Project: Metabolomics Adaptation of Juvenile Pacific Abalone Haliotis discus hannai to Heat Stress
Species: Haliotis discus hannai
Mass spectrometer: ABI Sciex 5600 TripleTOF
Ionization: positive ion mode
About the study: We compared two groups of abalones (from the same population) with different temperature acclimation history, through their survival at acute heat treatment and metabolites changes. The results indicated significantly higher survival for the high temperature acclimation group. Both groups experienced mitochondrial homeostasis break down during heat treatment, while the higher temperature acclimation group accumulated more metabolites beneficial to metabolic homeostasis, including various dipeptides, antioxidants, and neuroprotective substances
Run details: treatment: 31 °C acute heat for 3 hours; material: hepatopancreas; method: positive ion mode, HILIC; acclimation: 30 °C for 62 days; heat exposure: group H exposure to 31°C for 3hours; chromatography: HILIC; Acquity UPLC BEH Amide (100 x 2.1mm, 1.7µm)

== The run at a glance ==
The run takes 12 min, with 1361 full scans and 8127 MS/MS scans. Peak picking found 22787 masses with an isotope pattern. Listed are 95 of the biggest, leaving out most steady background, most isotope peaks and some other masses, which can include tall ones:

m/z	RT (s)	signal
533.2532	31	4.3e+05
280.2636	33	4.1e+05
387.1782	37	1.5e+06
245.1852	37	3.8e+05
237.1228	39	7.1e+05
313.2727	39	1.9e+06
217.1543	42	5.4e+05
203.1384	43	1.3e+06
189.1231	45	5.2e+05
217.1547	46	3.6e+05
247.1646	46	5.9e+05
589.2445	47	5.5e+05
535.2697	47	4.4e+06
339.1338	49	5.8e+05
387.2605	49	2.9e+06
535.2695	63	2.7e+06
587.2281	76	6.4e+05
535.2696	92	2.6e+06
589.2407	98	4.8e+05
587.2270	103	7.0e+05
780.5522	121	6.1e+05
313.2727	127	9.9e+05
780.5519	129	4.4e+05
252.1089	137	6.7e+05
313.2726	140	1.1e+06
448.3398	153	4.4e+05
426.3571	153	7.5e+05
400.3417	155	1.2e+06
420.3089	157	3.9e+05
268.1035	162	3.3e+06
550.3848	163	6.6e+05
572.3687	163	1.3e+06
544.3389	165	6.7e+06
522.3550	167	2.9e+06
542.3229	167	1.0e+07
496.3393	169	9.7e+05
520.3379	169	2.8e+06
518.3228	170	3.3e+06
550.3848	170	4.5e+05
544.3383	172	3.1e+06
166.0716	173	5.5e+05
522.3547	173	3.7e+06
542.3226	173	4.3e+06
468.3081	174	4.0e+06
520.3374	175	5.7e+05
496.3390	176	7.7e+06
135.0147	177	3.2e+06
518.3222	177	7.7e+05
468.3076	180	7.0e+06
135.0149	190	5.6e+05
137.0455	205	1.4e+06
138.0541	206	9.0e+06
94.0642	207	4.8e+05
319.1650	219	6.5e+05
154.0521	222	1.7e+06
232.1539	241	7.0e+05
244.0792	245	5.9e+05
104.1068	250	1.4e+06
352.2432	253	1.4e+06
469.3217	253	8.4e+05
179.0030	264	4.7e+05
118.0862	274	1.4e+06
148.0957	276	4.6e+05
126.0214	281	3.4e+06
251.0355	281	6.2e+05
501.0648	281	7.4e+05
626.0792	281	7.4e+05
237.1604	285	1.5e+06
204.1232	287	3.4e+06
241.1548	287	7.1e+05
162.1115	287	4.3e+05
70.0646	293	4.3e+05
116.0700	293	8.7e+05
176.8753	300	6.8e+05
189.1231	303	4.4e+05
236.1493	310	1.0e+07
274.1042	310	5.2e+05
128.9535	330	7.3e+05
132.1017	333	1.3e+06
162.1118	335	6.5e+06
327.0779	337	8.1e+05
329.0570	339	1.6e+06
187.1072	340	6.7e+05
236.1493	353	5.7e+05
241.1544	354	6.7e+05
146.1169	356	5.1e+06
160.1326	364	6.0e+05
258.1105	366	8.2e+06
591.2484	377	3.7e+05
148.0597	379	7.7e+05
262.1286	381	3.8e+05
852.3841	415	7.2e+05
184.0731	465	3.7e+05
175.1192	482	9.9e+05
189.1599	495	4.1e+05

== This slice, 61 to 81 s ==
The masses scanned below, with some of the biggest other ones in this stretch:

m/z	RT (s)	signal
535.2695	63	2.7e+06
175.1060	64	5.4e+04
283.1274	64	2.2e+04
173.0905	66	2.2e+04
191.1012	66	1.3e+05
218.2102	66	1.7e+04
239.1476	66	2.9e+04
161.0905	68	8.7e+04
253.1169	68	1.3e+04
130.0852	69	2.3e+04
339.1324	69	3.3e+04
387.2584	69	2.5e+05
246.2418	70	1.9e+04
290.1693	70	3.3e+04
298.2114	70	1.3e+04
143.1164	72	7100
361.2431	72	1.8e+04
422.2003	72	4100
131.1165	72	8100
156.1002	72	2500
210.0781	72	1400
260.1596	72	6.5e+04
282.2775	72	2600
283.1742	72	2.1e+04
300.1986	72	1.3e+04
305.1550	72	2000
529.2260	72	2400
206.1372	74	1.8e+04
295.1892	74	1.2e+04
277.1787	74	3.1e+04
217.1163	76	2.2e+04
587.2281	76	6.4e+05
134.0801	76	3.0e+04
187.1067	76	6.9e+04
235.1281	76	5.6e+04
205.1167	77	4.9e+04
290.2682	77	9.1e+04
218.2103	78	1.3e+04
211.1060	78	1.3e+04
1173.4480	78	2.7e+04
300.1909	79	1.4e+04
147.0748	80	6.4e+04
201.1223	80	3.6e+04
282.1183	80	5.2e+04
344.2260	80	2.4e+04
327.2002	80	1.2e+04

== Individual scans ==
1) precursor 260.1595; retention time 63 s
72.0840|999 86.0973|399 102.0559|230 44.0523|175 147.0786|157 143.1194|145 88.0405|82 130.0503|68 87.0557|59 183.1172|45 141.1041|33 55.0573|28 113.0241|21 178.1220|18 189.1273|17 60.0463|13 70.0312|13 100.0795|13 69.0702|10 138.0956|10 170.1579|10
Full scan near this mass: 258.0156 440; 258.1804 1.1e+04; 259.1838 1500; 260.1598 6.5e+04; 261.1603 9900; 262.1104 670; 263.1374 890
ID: Best ion formula, uncertain: C11H22N3O4+. Some main peaks are unassigned, so the spectrum may be mixed.

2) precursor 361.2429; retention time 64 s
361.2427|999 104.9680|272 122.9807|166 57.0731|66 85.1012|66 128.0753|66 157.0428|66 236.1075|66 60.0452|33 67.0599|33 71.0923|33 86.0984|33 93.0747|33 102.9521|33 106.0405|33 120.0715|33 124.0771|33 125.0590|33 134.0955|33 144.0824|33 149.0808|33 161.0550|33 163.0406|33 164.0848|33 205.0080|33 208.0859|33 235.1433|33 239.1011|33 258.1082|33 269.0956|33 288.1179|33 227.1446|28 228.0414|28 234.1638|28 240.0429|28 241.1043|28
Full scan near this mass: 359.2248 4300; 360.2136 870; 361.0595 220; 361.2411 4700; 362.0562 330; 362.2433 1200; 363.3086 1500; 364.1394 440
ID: Small ions: 144.0824 C10H10N+, 86.0984 C5H12N+, 85.1012 C6H13+, 60.0452 C2H6NO+. No formula scored well. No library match.

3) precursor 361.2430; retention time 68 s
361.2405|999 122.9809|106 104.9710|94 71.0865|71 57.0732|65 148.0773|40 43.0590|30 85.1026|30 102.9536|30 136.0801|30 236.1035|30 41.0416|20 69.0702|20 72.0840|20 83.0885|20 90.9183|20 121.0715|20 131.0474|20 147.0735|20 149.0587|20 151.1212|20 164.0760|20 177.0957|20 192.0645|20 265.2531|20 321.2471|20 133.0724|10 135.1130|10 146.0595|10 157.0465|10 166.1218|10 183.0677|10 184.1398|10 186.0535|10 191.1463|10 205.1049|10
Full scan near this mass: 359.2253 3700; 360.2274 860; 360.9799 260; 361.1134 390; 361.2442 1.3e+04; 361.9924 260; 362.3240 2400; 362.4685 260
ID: Small ions: 135.1130 C5H15N2O2+, 85.1026 C6H13+, 71.0865 C5H11+, 69.0702 C5H9+. No formula scored well. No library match.

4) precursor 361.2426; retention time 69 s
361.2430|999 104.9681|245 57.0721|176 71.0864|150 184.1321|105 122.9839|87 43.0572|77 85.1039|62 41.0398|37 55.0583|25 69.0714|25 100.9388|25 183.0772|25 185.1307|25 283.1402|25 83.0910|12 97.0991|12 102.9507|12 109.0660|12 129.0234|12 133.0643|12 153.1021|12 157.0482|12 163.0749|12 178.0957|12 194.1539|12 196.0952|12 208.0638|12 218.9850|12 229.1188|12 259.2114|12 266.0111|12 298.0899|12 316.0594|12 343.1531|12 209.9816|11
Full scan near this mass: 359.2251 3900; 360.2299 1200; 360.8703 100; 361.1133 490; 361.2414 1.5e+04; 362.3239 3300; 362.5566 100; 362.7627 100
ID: Small ions: 71.0864 C5H11+, 69.0714 C5H9+, 41.0398 C3H5+. No formula scored well. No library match.

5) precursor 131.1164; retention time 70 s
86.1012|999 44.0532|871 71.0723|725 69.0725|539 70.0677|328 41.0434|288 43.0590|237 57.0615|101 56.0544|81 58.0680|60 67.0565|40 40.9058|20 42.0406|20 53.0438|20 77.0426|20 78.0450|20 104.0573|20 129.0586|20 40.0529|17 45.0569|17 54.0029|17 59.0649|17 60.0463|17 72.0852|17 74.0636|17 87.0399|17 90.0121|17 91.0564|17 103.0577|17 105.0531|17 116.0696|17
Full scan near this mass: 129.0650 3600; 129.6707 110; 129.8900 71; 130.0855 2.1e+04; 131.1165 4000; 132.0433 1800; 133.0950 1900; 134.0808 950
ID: Best ion formula, uncertain: C6H15N2O+. This spectrum alone may not be enough to confirm it. Some main peaks are unassigned, so the spectrum may be mixed.

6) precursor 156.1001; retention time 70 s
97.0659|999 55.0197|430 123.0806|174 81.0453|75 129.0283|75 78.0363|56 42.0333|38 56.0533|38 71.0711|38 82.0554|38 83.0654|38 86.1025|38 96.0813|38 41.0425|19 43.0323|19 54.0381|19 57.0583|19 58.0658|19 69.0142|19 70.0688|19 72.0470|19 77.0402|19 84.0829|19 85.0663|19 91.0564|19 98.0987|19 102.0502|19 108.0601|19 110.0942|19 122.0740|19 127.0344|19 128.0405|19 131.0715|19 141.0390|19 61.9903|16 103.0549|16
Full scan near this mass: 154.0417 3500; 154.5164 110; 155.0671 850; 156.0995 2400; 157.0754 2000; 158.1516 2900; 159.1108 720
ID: Best ion formula, uncertain: C8H14NO2+.
Assigned peaks:
55.0197 = C3H3O+
97.0659 = C6H9O+ (loss of C2H5NO)

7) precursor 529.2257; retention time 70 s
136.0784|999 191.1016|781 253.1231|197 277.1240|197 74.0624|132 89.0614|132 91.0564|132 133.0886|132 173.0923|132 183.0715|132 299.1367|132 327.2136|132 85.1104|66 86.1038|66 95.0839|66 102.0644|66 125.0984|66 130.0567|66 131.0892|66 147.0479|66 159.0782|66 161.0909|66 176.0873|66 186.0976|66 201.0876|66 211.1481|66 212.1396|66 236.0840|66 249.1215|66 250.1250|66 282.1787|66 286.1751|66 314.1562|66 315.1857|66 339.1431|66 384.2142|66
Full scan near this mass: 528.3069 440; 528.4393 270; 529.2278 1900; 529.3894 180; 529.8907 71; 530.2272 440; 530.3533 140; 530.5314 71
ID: Small ions: 125.0984 C8H13O+, 89.0614 C4H9O2+. No formula scored well. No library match.

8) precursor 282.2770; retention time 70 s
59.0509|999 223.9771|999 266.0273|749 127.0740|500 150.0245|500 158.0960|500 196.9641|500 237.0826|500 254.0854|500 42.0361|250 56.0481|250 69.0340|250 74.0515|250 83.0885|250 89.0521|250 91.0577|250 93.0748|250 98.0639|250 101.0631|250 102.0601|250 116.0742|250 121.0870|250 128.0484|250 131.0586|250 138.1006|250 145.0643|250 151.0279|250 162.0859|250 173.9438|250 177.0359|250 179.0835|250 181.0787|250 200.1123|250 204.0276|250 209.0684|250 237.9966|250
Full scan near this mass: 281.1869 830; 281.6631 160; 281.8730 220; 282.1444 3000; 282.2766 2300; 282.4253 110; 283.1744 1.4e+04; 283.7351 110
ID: Small ions: 59.0509 C3H7O+. No formula scored well. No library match. The spectrum may be mixed.

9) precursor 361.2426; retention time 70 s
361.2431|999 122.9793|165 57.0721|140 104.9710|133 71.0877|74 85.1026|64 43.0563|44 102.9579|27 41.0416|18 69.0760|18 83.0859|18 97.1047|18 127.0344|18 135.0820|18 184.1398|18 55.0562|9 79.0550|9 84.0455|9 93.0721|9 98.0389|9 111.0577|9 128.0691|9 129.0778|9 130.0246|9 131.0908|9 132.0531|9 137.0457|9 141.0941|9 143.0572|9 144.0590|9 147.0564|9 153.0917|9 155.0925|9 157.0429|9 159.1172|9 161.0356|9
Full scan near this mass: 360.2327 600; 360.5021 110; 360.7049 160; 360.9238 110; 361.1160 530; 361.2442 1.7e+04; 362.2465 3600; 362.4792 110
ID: Small ions: 111.0577 C5H7N2O+, 93.0721 C7H9+, 85.1026 C6H13+, 84.0455 C4H6NO+, 83.0859 C6H11+, 79.0550 C6H7+, 71.0877 C5H11+, 55.0562 C4H7+. No formula scored well. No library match.

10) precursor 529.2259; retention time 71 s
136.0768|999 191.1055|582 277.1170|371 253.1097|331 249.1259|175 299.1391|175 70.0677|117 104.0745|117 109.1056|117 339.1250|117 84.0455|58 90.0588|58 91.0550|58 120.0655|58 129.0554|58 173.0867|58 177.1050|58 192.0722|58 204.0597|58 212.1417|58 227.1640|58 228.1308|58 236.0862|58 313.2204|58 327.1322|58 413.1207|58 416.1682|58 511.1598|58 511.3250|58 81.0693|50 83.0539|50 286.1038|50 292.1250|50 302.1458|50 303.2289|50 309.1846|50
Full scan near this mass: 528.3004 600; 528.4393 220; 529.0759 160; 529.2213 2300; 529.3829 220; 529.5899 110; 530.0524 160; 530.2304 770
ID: Small ions: 120.0655 C4H10NO3+, 91.0550 C7H7+, 84.0455 C4H6NO+. No formula scored well. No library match.

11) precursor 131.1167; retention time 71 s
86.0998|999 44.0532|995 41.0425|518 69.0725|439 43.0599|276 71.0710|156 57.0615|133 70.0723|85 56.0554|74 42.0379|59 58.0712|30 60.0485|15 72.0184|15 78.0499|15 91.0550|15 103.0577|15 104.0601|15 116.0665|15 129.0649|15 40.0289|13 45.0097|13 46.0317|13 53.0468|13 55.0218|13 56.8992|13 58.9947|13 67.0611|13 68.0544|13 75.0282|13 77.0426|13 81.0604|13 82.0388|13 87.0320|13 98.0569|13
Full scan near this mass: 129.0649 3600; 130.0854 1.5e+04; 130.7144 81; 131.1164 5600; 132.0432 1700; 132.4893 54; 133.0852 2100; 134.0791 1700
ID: Best ion formula, uncertain: C6H15N2O+. This spectrum alone may not be enough to confirm it. Some main peaks are unassigned, so the spectrum may be mixed.

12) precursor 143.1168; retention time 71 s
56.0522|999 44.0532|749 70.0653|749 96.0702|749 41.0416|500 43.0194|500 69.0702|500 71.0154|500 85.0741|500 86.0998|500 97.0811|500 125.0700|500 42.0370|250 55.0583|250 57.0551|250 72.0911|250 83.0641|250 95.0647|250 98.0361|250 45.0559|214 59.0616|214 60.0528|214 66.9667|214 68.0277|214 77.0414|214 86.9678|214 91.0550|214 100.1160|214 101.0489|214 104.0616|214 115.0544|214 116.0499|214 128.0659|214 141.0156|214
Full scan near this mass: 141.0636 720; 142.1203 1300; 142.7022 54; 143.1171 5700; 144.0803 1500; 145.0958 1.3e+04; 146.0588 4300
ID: Best ion formula, uncertain: C7H15N2O+. This spectrum alone may not be enough to confirm it. Some main peaks are unassigned, so the spectrum may be mixed.

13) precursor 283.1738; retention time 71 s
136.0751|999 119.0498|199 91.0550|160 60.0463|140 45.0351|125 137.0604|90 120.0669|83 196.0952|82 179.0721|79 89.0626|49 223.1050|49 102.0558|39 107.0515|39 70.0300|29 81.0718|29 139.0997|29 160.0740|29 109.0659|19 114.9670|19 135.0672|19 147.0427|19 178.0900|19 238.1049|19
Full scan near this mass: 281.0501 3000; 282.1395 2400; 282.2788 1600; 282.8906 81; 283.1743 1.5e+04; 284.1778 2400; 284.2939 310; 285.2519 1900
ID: Best ion formula, uncertain: C12H27O7+. This spectrum alone may not be enough to confirm it.
Assigned peaks:
45.0351 = C2H5O+
91.0550 = C7H7+
119.0498 = C8H7O+
137.0604 = C8H9O2+
Possible structures for C12H26O7 [M+H]+ (probability):
0.39 Hexaethylene glycol, OCCOCCOCCOCCOCCOCCO
0.61 not listed

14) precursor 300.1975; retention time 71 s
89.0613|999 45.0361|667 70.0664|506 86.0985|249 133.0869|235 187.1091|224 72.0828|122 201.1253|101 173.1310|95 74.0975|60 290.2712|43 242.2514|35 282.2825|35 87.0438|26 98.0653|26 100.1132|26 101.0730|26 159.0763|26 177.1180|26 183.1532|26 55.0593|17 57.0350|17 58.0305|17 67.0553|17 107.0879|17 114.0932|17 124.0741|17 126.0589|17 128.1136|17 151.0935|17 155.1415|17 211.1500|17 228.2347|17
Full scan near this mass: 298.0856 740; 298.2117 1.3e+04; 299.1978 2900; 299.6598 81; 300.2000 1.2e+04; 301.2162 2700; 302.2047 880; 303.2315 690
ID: Small ions: 89.0613 C4H9O2+, 86.0985 C5H12N+, 74.0975 C4H12N+, 72.0828 C4H10N+, 70.0664 C4H8N+. No formula scored well. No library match.

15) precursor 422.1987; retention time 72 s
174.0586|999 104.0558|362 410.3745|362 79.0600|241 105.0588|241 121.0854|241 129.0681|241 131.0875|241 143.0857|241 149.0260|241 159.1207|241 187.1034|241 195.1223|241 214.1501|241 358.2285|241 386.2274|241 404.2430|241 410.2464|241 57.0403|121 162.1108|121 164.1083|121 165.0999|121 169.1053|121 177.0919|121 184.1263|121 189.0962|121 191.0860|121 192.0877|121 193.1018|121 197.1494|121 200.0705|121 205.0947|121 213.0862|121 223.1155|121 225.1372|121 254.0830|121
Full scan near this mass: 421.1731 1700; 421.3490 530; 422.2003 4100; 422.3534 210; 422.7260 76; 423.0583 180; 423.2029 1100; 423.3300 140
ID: Mass differences fit HCl to 386.2274. Small ions: 131.0875 C10H11+, 121.0854 C5H13O3+. No formula scored well. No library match.

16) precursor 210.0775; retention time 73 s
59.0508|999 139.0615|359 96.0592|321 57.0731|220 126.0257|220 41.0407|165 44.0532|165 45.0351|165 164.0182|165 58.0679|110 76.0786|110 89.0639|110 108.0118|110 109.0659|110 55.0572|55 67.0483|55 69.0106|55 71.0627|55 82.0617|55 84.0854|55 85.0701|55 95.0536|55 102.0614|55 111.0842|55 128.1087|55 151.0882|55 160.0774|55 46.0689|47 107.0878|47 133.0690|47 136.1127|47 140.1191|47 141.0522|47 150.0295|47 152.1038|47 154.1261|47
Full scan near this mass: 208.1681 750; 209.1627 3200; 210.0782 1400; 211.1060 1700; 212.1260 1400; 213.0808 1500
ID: Small ions: 59.0508 C3H7O+, 45.0351 C2H5O+. No formula scored well. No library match.

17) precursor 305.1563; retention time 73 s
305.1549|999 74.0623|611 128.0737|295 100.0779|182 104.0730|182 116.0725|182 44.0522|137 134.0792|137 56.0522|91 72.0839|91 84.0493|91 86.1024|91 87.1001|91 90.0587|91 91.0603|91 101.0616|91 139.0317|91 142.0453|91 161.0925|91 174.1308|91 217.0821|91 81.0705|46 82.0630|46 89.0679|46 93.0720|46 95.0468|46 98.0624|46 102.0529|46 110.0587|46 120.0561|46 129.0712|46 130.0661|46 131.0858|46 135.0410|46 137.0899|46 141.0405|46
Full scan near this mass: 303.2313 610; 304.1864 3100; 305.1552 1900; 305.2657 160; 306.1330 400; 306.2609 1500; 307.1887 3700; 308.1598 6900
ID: Small ions: 161.0925 C6H13N2O3+, 129.0712 C10H9+, 116.0725 C5H10NO2+, 104.0730 C4H10NO2+, 101.0616 C5H9O2+, 100.0779 C5H10NO+, 98.0624 C5H8NO+, 93.0720 C7H9+. No formula scored well. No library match.

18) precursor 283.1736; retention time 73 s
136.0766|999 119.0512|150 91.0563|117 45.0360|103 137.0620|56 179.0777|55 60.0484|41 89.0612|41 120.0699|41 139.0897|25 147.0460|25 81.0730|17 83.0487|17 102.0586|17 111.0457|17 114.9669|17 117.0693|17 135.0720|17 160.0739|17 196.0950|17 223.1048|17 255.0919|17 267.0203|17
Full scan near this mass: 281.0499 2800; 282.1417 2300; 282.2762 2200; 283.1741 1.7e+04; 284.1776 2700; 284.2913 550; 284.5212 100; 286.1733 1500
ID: Best ion formula, uncertain: C12H27O7+. This spectrum alone may not be enough to confirm it. Some main peaks are unassigned, so the spectrum may be mixed.

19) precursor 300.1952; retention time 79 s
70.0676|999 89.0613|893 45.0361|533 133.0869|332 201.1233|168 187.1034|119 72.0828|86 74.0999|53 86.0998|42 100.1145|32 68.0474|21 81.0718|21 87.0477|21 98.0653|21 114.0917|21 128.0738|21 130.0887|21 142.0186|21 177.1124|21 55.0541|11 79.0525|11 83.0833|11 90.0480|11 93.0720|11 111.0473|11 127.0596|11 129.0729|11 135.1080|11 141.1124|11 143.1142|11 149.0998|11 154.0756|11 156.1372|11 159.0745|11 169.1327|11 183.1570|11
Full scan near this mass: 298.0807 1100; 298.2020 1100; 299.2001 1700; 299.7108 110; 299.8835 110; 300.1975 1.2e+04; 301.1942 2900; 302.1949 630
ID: Best ion formula, uncertain: C19H26NO2+. This spectrum alone may not be enough to confirm it. Some main peaks are unassigned, so the spectrum may be mixed.

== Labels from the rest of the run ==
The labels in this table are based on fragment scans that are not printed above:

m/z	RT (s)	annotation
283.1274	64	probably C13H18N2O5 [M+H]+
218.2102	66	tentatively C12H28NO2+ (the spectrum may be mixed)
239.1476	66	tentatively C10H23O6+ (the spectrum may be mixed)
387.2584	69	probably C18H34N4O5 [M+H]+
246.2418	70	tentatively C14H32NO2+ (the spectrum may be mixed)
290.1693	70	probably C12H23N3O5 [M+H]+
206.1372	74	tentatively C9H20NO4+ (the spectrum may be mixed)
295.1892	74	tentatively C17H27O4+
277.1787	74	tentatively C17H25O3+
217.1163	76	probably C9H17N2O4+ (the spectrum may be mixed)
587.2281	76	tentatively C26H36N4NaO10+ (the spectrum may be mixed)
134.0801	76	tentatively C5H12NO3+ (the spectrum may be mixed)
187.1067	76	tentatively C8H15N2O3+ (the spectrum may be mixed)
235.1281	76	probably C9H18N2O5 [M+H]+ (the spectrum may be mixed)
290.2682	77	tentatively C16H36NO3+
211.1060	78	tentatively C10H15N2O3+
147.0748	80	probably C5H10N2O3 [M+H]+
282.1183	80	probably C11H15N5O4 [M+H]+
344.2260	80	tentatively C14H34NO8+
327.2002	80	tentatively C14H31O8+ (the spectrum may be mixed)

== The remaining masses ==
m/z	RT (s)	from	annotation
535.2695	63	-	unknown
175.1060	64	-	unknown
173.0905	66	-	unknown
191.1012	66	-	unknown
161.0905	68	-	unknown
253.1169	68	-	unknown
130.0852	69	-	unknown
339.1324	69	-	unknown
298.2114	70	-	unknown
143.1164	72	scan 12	tentatively C7H15N2O+ (the spectrum may be mixed)
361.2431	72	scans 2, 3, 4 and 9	unknown
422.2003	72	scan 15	unknown
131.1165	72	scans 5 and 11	tentatively C6H15N2O+ (the spectrum may be mixed)
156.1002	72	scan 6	tentatively C8H14NO2+
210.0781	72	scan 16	unknown
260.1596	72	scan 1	tentatively C11H22N3O4+ (the spectrum may be mixed)
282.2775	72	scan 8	unknown
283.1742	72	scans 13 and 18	tentatively C12H27O7+
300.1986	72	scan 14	unknown
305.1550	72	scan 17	unknown
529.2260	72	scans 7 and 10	unknown
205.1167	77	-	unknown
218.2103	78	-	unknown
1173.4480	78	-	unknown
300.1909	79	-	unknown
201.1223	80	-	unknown